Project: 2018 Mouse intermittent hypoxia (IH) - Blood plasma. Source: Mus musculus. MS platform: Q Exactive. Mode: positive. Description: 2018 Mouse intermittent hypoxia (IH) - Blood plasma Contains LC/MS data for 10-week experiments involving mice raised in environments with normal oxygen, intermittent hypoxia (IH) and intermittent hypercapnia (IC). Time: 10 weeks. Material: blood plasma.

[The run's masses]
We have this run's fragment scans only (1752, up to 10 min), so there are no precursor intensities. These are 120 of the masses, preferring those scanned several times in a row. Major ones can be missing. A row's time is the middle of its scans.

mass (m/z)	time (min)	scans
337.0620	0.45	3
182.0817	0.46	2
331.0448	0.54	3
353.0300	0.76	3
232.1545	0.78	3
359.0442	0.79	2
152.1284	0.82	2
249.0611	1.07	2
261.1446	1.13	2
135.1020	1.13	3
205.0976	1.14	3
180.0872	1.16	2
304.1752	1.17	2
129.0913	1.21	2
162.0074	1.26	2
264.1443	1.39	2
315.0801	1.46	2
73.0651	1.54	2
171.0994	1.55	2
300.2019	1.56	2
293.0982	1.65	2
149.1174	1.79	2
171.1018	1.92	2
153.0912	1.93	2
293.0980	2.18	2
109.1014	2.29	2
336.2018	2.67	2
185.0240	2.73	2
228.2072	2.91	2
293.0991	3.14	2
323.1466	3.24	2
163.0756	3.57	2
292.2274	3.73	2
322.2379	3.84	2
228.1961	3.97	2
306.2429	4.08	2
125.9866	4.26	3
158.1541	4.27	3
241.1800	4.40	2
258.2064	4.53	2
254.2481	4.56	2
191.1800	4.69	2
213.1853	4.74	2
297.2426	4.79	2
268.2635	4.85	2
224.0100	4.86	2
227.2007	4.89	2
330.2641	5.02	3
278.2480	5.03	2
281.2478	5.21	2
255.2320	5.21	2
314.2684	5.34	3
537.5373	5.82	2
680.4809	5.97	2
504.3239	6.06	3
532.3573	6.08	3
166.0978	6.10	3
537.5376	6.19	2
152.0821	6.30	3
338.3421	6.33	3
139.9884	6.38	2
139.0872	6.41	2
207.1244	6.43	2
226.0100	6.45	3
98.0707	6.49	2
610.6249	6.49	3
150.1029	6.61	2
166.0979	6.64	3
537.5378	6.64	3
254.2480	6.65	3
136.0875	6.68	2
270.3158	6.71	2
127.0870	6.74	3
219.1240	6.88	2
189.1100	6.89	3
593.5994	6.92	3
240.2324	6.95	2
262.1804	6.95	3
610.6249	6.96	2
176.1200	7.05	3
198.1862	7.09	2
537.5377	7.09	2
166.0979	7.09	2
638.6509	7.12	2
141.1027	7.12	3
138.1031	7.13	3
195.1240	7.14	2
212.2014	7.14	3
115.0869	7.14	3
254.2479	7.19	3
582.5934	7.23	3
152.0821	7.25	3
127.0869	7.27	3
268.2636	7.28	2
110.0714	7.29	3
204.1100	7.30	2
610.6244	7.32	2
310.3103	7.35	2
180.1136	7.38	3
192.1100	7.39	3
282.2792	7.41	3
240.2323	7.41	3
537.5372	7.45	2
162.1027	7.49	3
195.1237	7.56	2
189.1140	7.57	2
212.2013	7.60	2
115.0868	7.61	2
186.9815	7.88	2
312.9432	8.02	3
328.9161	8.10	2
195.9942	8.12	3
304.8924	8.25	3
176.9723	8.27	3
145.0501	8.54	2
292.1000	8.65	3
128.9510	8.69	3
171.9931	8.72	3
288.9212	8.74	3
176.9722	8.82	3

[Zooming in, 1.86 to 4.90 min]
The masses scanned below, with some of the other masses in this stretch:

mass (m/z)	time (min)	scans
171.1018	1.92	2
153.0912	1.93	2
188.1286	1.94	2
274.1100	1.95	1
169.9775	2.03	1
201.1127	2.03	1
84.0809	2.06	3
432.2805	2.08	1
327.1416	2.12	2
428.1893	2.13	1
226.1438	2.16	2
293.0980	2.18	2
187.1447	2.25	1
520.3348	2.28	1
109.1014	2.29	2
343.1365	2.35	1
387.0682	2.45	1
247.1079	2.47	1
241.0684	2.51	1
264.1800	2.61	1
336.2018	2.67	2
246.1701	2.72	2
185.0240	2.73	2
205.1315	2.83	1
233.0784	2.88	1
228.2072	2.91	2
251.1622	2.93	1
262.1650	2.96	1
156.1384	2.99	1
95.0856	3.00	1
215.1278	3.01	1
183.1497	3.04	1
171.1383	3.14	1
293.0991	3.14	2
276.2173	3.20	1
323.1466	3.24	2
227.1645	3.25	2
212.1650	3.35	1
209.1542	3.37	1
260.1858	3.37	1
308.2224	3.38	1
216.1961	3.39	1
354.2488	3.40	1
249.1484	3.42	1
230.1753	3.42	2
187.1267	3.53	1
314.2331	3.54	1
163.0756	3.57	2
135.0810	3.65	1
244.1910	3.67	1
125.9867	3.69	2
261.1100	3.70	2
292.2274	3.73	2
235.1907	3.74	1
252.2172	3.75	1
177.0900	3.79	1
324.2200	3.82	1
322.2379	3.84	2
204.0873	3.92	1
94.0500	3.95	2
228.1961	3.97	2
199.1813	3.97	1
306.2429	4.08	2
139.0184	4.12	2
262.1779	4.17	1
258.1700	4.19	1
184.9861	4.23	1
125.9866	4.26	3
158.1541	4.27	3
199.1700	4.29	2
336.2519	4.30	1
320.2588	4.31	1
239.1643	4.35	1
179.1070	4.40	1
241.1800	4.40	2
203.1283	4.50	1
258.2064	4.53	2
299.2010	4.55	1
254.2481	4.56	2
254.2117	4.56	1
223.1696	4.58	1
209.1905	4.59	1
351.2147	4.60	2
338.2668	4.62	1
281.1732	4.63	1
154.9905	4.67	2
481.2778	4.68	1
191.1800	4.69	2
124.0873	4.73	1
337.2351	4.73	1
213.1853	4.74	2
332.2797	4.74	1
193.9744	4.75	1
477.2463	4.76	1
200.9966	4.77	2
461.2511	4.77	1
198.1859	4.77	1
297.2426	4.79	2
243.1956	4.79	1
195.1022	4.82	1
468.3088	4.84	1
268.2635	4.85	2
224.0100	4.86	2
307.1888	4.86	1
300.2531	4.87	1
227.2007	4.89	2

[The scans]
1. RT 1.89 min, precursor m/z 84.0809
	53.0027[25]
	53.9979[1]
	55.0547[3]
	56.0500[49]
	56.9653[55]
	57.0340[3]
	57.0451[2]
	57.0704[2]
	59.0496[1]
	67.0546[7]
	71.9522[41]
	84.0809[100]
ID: Composition C5H10N+; not identified further.

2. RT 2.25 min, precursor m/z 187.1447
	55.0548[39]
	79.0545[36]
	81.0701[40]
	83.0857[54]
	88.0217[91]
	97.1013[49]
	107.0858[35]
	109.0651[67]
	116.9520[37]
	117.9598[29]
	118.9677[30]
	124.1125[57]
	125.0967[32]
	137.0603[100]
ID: Tentative composition C9H19N2O2+. Another ion of the same compound would help confirm this.
Peak assignments:
- 125.0967 C8H13O+ (CH6N2O lost)
- 124.1125 C8H14N+ (CH5NO2 lost)
- 109.0651 C7H9O+
- 107.0858 C8H11+
- 97.1013 C7H13+ (C2H6N2O2 lost)
- 83.0857 C6H11+
- 81.0701 C6H9+
- 79.0545 C6H7+
- 55.0548 C4H7+

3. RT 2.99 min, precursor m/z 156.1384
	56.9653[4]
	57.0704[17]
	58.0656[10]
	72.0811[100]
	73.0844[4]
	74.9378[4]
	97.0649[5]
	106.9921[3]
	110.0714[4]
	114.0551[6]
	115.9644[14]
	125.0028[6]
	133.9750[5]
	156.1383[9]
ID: Ion C9H18NO+, likely [M+H]+ of C9H17NO; structure open.
Peak assignments:
- 156.1383 C9H18NO+ precursor
- 97.0649 C6H9O+ (C3H9N lost)
- 72.0811 C4H10N+ (C5H8O lost)
- 58.0656 C3H8N+ (C6H10O lost)
- 57.0704 C4H9+ (C5H9NO lost)

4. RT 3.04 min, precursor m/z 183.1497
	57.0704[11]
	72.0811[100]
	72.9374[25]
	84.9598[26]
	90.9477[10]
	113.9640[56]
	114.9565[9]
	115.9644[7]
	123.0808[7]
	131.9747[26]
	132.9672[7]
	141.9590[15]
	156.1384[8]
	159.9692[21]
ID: Ion C10H19N2O+, likely [M+H]+ of C10H18N2O; structure open. Much of the strong signal is not assigned to this ion.

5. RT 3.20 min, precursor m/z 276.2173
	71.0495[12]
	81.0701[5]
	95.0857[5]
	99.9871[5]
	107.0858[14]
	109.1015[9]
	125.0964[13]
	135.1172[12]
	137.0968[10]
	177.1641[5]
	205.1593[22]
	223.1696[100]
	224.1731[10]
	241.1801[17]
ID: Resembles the [M+NH4]+ spectrum of a known compound (CC(C)(O)C1CC=C(CCO)C(O)C1, m/z 218.1751); the precursor differs by +C3H6O. (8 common, 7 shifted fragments) Ion C14H30NO4+, neutral C14H26O4. The link is tentative.
Peak assignments:
- 241.1801 C14H25O3+ (H2O + NH3 lost)
- 223.1696 C14H23O2+ (2 H2O + NH3 lost)
- 205.1593 C14H21O+
- 137.0968 C9H13O+
- 125.0964 C8H13O+
- 107.0858 C8H11+
- 95.0857 C7H11+
- 81.0701 C6H9+

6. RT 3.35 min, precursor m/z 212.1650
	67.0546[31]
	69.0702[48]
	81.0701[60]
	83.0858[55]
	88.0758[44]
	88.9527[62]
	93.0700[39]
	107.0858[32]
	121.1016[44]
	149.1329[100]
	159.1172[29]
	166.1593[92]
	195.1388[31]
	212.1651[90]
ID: Composition C12H22NO2+; not identified further.
Peak assignments:
- 212.1651 C12H22NO2+ precursor
- 195.1388 C12H19O2+ (NH3 lost)
- 166.1593 C11H20N+ (CH2O2 lost)
- 159.1172 C12H15+ (2 H2O + NH3 lost)
- 149.1329 C11H17+ (CH5NO2 lost)
- 121.1016 C9H13+ (C3H9NO2 lost)
- 107.0858 C8H11+
- 93.0700 C7H9+
- 88.0758 C4H10NO+
- 83.0858 C6H11+
- 81.0701 C6H9+
- 69.0702 C5H9+
- 67.0546 C5H7+

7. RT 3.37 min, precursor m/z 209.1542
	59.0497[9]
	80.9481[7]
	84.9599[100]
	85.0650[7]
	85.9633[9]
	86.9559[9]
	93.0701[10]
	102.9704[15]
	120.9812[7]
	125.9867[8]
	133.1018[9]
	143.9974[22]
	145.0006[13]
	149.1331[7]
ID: Composition C13H21O2+; not identified further. A better scan would help confirm this. Much of the strong signal is not assigned to this ion.

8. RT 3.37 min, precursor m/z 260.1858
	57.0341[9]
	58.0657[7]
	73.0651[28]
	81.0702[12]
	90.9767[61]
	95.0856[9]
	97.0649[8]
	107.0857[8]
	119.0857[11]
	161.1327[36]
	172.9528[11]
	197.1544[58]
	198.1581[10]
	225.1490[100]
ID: Ion C13H26NO4+, likely [M+NH4]+ of C13H22O4; structure open.
Peak assignments:
- 225.1490 C13H21O3+ (H2O + NH3 lost)
- 197.1544 C12H21O2+ (CH5NO2 lost)
- 161.1327 C12H17+
- 119.0857 C9H11+
- 107.0857 C8H11+
- 97.0649 C6H9O+
- 95.0856 C7H11+
- 81.0702 C6H9+
- 73.0651 C4H9O+
- 57.0341 C3H5O+

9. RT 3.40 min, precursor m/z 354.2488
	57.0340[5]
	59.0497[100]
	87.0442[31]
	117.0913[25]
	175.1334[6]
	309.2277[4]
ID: Ion C16H36NO7+, likely [M+NH4]+ of C16H32O7; structure open.
Peak assignments:
- 309.2277 C15H33O6+ (CH3NO lost)
- 175.1334 C9H19O3+
- 117.0913 C6H13O2+
- 87.0442 C4H7O2+
- 59.0497 C3H7O+
- 57.0340 C3H5O+
Structure candidates for C16H32O7 [M+NH4]+, most likely first:
- 0.11 CC(O)COC(C)COC(C)COC(C)COC(C)COC=O (in silico)
- 0.05 CC(COC(C)COC(C)COC(C)COC(C)CO)OC=O (in silico)
- 0.84 other

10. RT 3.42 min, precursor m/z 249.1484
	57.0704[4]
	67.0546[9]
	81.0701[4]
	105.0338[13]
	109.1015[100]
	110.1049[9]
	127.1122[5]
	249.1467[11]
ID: Tentative composition C15H21O3+.
Peak assignments:
- 249.1467 C15H21O3+ precursor
- 127.1122 C8H15O+
- 109.1015 C8H13+
- 105.0338 C7H5O+
- 67.0546 C5H7+

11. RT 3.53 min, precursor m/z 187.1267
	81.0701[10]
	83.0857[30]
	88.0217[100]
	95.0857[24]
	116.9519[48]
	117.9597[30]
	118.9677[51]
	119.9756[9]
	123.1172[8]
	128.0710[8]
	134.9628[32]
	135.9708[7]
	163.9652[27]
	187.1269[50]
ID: Tentative composition C9H19N2S+. The call may need more than this one scan.

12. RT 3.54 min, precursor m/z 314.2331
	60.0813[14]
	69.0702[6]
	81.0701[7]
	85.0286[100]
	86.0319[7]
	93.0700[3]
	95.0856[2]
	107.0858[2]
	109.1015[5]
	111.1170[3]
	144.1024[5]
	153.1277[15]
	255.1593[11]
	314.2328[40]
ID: [M+H]+ of CAR 10:1, C17H31NO4 (rule-based lipid annotation).
Peak assignments:
- 314.2328 C17H32NO4+ precursor
- 255.1593 C14H23O4+ (C3H9N lost)
- 153.1277 C10H17O+
- 144.1024 C7H14NO2+
- 109.1015 C8H13+
- 85.0286 C4H5O2+
- 81.0701 C6H9+
- 69.0702 C5H9+
- 60.0813 C3H10N+

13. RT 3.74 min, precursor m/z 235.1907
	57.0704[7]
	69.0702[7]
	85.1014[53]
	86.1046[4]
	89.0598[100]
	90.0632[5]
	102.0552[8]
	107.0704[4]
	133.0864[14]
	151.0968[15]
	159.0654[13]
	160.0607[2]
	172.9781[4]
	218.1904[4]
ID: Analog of Tetraethyleneglycol monobutyl ether (CCCCOCCOCCOCCOCCO); mass difference -15.9949, -O. 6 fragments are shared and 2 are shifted. Formula C12H26O4, [M+H]+. Probably one oxygen fewer (a deoxy form); the site is not known. The scaffold is a hypothesis.
Peak assignments:
- 151.0968 C6H15O4+ (C6H12 lost)
- 133.0864 C6H13O3+
- 107.0704 C4H11O3+
- 89.0598 C4H9O2+
- 85.1014 C6H13+
- 57.0704 C4H9+

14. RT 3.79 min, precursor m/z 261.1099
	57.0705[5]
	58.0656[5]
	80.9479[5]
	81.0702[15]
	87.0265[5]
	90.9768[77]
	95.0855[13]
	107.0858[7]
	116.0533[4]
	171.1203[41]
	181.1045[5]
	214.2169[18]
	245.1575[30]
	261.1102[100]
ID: Tentative composition C13H18NaO4+. Another ion of the same compound would help confirm this. Much of the strong signal is not assigned to this ion.

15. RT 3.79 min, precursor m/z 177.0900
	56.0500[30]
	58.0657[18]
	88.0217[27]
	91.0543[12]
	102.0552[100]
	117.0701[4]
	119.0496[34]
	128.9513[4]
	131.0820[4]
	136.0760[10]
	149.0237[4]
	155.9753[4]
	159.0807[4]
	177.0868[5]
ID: Ion C6H13N2O4+, likely [M+H]+ of C6H12N2O4; structure open.
Peak assignments:
- 177.0868 C6H13N2O4+ precursor
- 131.0820 C5H11N2O2+ (CH2O2 lost)
- 102.0552 C4H8NO2+ (C2H5NO2 lost)
- 58.0657 C3H8N+
- 56.0500 C3H6N+
Structure candidates for C6H12N2O4 [M+H]+, most likely first:
- 0.23 Ethylenediaminediacetic acid, O=C(O)CNCCNCC(=O)O
- 0.77 other

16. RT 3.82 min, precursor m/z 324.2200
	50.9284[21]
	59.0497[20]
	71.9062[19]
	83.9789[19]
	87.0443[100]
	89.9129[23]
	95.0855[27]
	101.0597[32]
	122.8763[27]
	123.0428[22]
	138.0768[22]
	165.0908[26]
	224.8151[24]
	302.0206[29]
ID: Small ions: 101.0597 C5H9O2+, 95.0855 C7H11+, 87.0443 C4H7O2+, 59.0497 C3H7O+.

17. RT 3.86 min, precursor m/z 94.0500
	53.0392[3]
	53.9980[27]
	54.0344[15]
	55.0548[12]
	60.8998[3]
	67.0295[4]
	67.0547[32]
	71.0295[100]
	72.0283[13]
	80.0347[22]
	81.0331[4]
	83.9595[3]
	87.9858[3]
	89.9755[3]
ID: No confident match or formula.

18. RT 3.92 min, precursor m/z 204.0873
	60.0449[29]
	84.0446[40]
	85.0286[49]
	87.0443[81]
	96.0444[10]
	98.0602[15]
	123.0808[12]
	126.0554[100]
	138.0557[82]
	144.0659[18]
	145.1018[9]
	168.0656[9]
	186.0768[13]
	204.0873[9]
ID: Composition C8H14NO5+; not identified further. Likely class: Organooxygen compounds. May be an in-source fragment.
Peak assignments:
- 204.0873 C8H14NO5+ precursor
- 186.0768 C8H12NO4+ (H2O lost)
- 168.0656 C8H10NO3+ (2 H2O lost)
- 144.0659 C6H10NO3+ (C2H4O2 lost)
- 138.0557 C7H8NO2+
- 126.0554 C6H8NO2+ (C2H6O3 lost)
- 98.0602 C5H8NO+
- 96.0444 C5H6NO+
- 87.0443 C4H7O2+
- 85.0286 C4H5O2+
- 84.0446 C4H6NO+
- 60.0449 C2H6NO+

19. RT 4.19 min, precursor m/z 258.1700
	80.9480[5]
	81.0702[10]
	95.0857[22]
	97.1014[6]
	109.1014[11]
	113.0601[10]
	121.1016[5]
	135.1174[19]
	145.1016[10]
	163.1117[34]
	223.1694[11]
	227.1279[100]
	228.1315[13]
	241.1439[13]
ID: Composition C13H24NO4+; not identified further.
Peak assignments:
- 241.1439 C13H21O4+ (NH3 lost)
- 227.1279 C12H19O4+ (CH5N lost)
- 163.1117 C11H15O+
- 145.1016 C11H13+
- 135.1174 C10H15+
- 121.1016 C9H13+
- 113.0601 C6H9O2+
- 109.1014 C8H13+
- 97.1014 C7H13+
- 95.0857 C7H11+
- 81.0702 C6H9+

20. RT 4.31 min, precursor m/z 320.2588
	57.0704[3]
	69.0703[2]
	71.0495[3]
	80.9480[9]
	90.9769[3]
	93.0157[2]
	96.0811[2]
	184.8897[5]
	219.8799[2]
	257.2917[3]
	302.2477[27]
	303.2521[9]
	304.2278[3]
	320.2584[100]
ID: Composition C20H34NO2+; not identified further.
Peak assignments:
- 320.2584 C20H34NO2+ precursor
- 304.2278 C19H30NO2+ (CH4 lost)
- 302.2477 C20H32NO+ (H2O lost)
- 96.0811 C6H10N+
- 71.0495 C4H7O+
- 69.0703 C5H9+
- 57.0704 C4H9+

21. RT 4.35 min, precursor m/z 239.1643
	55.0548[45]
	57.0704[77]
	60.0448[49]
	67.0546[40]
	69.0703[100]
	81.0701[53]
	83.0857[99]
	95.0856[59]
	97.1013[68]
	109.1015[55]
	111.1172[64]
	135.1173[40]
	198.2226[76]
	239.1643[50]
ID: Composition C14H23O3+; not identified further.
Peak assignments:
- 239.1643 C14H23O3+ precursor
- 135.1173 C10H15+
- 111.1172 C8H15+
- 109.1015 C8H13+
- 97.1013 C7H13+
- 95.0856 C7H11+
- 83.0857 C6H11+
- 81.0701 C6H9+
- 69.0703 C5H9+
- 67.0546 C5H7+
- 57.0704 C4H9+
- 55.0548 C4H7+

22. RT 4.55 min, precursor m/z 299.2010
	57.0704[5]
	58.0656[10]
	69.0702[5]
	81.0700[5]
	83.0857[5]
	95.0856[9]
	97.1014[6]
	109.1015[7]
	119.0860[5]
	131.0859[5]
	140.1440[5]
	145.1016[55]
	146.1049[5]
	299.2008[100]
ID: Composition C20H27O2+; not identified further.
Peak assignments:
- 299.2008 C20H27O2+ precursor
- 145.1016 C11H13+
- 131.0859 C10H11+
- 119.0860 C9H11+
- 109.1015 C8H13+
- 97.1014 C7H13+
- 95.0856 C7H11+
- 83.0857 C6H11+
- 81.0700 C6H9+
- 69.0702 C5H9+
- 57.0704 C4H9+

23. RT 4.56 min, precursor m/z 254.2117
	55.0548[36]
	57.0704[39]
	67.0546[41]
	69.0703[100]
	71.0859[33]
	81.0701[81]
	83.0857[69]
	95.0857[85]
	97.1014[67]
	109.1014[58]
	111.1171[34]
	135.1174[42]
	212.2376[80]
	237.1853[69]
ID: Composition C15H28NO2+; not identified further.
Peak assignments:
- 237.1853 C15H25O2+ (NH3 lost)
- 135.1174 C10H15+
- 111.1171 C8H15+
- 109.1014 C8H13+
- 97.1014 C7H13+
- 95.0857 C7H11+
- 83.0857 C6H11+
- 81.0701 C6H9+
- 71.0859 C5H11+
- 69.0703 C5H9+
- 67.0546 C5H7+
- 57.0704 C4H9+
- 55.0548 C4H7+

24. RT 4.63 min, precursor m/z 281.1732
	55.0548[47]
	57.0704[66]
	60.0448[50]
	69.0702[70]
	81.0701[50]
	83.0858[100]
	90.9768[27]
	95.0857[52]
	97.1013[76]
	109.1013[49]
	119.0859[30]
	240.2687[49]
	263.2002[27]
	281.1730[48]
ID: Tentative composition C14H26NaO4+. Another ion of the same compound would help confirm this.
Peak assignments:
- 281.1730 C14H26NaO4+ precursor
- 119.0859 C9H11+
- 109.1013 C8H13+
- 97.1013 C7H13+
- 95.0857 C7H11+
- 83.0858 C6H11+
- 81.0701 C6H9+
- 69.0702 C5H9+
- 57.0704 C4H9+
- 55.0548 C4H7+

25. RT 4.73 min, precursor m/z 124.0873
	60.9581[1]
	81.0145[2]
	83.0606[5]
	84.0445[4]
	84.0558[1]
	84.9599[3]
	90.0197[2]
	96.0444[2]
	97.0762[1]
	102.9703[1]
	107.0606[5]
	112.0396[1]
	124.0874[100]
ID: Composition C6H10N3+; not identified further.

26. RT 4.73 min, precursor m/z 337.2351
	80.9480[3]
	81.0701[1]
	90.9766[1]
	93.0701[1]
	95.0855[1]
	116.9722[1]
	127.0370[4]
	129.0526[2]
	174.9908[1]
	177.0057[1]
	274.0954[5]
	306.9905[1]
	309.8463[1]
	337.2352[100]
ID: Composition C18H34NaO4+; not identified further. Another ion of the same compound would help confirm this.

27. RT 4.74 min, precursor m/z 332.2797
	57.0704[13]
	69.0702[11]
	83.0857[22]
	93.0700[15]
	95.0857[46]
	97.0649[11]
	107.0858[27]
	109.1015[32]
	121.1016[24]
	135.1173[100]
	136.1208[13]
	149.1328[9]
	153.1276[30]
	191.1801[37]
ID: Ion C18H38NO4+, likely [M+NH4]+ of C18H34O4; structure open.
Peak assignments:
- 153.1276 C10H17O+
- 149.1328 C11H17+
- 135.1173 C10H15+
- 121.1016 C9H13+
- 109.1015 C8H13+
- 107.0858 C8H11+
- 97.0649 C6H9O+
- 95.0857 C7H11+
- 93.0700 C7H9+
- 83.0857 C6H11+
- 69.0702 C5H9+
- 57.0704 C4H9+
Structure candidates for C18H34O4 [M+NH4]+, most likely first:
- 0.29 CC(C)CC(C)(C#CC(C)(CC(C)C)OCCO)OCCO
- 0.71 other

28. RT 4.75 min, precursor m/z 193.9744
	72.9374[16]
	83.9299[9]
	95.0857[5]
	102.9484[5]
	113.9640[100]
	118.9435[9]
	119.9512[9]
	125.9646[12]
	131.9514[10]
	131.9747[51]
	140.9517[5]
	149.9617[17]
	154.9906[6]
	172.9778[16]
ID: Reads as inorganic or metal-containing ion.

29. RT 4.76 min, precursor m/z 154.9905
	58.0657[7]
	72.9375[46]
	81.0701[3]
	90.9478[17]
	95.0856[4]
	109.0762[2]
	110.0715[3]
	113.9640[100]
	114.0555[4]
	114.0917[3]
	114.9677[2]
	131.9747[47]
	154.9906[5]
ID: Reads as inorganic or metal-containing ion.

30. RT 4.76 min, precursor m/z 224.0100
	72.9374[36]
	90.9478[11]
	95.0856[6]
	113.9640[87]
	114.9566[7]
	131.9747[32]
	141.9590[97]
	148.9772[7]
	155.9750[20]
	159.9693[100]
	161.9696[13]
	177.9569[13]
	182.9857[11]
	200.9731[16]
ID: Reads as inorganic or metal-containing ion.

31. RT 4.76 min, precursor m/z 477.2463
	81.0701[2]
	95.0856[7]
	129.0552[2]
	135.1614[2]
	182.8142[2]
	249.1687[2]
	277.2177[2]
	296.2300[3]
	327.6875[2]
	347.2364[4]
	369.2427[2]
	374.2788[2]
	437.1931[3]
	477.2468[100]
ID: Tentative composition C24H38NaO8+.

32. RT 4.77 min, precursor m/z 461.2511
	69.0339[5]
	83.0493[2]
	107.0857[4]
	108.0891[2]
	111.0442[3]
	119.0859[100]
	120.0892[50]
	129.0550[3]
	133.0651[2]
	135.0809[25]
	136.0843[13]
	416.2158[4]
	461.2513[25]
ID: Tentative composition C24H38NaO7+. A better scan would help confirm this.
Peak assignments:
- 461.2513 C24H38NaO7+ precursor
- 135.0809 C9H11O+
- 119.0859 C9H11+
- 107.0857 C8H11+
- 69.0339 C4H5O+

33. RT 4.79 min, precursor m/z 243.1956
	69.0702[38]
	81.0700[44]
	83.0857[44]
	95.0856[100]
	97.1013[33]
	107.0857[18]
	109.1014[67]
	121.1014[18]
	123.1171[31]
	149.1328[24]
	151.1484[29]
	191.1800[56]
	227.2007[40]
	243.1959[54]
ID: Composition C14H27O3+; not identified further.
Peak assignments:
- 243.1959 C14H27O3+ precursor
- 151.1484 C11H19+ (C3H8O3 lost)
- 149.1328 C11H17+
- 123.1171 C9H15+
- 121.1014 C9H13+
- 109.1014 C8H13+
- 107.0857 C8H11+
- 97.1013 C7H13+
- 95.0856 C7H11+
- 83.0857 C6H11+
- 81.0700 C6H9+
- 69.0702 C5H9+

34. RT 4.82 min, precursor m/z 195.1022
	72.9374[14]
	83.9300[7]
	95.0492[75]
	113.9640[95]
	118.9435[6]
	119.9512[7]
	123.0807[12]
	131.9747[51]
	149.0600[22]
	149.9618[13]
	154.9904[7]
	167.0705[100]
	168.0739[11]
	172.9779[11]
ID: Ion C11H15O3+, likely [M+H]+ of C11H14O3; structure open.
Peak assignments:
- 167.0705 C9H11O3+ (C2H4 lost)
- 149.0600 C9H9O2+ (C2H6O lost)
- 123.0807 C8H11O+ (C3H4O2 lost)
- 95.0492 C6H7O+
Structure candidates for C11H14O3 [M+H]+, most likely first:
- 0.46 Ethyl 4-ethoxybenzoate, CCOC(=O)c1ccc(OCC)cc1
- 0.54 other

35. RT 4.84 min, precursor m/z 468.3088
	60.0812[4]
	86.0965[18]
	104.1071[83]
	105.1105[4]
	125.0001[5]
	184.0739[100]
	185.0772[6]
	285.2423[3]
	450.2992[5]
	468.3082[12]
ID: [M+H]+ of LPC 14:0, C22H46NO7P (rule-based lipid annotation).
Peak assignments:
- 468.3082 C22H47NO7P+ precursor
- 450.2992 C22H45NO6P+ (H2O lost)
- 184.0739 C5H15NO4P+
- 125.0001 C2H6O4P+
- 104.1071 C5H14NO+
- 86.0965 C5H12N+
- 60.0812 C3H10N+

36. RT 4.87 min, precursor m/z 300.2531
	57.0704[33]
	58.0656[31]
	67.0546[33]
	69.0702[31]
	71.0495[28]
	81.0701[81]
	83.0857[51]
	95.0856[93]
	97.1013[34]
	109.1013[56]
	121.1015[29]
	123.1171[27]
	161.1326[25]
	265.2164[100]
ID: Tentative composition C17H34NO3+.
Peak assignments:
- 265.2164 C17H29O2+ (H2O + NH3 lost)
- 161.1326 C12H17+
- 123.1171 C9H15+
- 121.1015 C9H13+
- 109.1013 C8H13+
- 97.1013 C7H13+
- 95.0856 C7H11+
- 83.0857 C6H11+
- 81.0701 C6H9+
- 71.0495 C4H7O+
- 69.0702 C5H9+
- 67.0546 C5H7+
- 57.0704 C4H9+

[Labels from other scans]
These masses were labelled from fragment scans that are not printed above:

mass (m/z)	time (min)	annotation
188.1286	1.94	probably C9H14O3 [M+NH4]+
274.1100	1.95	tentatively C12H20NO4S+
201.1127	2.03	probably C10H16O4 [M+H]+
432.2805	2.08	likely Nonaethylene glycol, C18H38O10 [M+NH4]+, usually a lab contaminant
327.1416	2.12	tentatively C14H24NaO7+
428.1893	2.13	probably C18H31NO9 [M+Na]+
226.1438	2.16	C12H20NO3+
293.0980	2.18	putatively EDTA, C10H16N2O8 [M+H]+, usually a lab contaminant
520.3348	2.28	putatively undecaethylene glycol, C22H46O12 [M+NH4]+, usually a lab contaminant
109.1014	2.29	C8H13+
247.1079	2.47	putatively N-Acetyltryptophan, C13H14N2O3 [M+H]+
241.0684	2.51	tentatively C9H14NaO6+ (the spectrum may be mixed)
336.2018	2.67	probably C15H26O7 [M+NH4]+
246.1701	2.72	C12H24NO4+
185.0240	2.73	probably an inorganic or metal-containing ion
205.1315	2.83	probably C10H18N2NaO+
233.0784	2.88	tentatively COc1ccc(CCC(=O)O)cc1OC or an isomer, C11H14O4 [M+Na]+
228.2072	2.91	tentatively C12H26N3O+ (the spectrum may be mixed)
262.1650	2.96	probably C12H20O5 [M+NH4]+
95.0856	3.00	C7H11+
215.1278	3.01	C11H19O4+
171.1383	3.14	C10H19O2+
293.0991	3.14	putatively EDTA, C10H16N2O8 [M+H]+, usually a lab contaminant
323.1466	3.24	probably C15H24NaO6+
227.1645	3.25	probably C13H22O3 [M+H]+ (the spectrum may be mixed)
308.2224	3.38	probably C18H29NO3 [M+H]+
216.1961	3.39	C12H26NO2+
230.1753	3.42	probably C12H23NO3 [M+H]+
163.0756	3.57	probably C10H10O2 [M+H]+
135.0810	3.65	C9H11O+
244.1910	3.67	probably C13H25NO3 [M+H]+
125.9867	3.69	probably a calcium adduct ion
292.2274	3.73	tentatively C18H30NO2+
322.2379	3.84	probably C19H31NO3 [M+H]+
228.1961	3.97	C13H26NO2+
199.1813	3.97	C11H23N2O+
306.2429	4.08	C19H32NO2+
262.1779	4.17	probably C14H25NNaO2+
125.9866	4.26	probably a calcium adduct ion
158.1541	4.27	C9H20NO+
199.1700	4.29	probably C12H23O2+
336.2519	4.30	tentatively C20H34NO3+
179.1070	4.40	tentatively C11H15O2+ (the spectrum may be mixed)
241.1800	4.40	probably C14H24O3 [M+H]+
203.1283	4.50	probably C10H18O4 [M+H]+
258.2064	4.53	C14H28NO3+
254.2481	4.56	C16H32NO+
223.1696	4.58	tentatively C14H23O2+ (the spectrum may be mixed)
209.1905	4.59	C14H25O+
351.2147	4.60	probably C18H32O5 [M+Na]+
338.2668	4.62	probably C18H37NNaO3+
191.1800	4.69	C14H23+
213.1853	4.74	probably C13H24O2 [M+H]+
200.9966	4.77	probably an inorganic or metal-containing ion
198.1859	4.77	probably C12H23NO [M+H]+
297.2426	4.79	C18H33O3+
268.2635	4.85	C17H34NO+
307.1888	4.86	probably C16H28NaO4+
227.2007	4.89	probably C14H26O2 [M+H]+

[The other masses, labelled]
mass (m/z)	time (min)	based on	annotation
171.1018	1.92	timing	probably [M+H]+ of the molecule that gives 188.1286 (C9H14O3)
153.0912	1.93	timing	probably [M+H-H2O]+ of the molecule that gives 188.1286 (C9H14O3)
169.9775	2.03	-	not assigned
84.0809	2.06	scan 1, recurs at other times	probably C5H10N+ (perhaps background, or a peak's tail)
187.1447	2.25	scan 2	tentatively C9H19N2O2+
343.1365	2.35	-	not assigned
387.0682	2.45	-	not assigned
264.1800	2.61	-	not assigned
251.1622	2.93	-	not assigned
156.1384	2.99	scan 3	probably C9H17NO [M+H]+
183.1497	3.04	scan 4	probably C10H18N2O [M+H]+ (the spectrum may be mixed)
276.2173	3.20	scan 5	probably C14H26O4 [M+NH4]+
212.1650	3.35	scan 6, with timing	probably [M+H-H2O]+ of the molecule that gives 230.1753 (C12H23NO3)
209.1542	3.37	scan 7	probably C13H21O2+ (the spectrum may be mixed)
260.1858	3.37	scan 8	probably C13H22O4 [M+NH4]+
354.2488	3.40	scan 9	probably C16H32O7 [M+NH4]+
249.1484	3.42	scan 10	tentatively C15H21O3+
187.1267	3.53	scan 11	tentatively C9H19N2S+
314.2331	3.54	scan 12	CAR 10:1, C17H31NO4 [M+H]+
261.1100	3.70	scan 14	tentatively C13H18NaO4+ (the spectrum may be mixed)
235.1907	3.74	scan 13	probably C12H26O4 [M+H]+
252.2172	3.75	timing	probably [M+NH4]+ of the molecule that gives 235.1907 (C12H26O4)
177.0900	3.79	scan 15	probably C6H12N2O4 [M+H]+
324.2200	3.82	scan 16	not assigned
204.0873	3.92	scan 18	C8H14NO5+
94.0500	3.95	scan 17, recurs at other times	not assigned (perhaps background, or a peak's tail)
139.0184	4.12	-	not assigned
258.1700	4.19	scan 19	C13H24NO4+
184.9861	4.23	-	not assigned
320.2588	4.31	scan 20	C20H34NO2+
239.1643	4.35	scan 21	C14H23O3+
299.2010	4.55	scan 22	C20H27O2+
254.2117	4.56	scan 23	C15H28NO2+
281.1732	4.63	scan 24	tentatively C14H26NaO4+
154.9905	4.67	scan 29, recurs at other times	probably an inorganic or metal-containing ion (perhaps background, or a peak's tail)
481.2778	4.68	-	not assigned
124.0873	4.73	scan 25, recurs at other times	probably C6H10N3+ (perhaps background, or a peak's tail)
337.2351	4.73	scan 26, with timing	probably [M+Na]+ of the molecule that gives 332.2797 (C18H34O4)
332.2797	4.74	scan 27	probably C18H34O4 [M+NH4]+
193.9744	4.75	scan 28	probably an inorganic or metal-containing ion
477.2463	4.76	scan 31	tentatively C24H38NaO8+
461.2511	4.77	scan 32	tentatively C24H38NaO7+
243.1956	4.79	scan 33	C14H27O3+
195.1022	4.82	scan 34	probably C11H14O3 [M+H]+
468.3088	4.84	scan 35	LPC 14:0, C22H46NO7P [M+H]+
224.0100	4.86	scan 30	probably an inorganic or metal-containing ion
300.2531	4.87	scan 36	tentatively C17H34NO3+

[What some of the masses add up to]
- At 1.94 min, 3 masses probably come from one molecule, C9H14O3: 188.1286 [M+NH4]+, 171.1018 [M+H]+ and 153.0912 [M+H-H2O]+.
- At 3.42 min, 2 masses probably come from one molecule, C12H23NO3: 230.1753 [M+H]+ and 212.1650 [M+H-H2O]+.
- At 3.74 min, 2 masses probably come from one molecule, C12H26O4: 235.1907 [M+H]+ and 252.2172 [M+NH4]+.
- At 4.74 min, 2 masses probably come from one molecule, C18H34O4: 332.2797 [M+NH4]+ and 337.2351 [M+Na]+.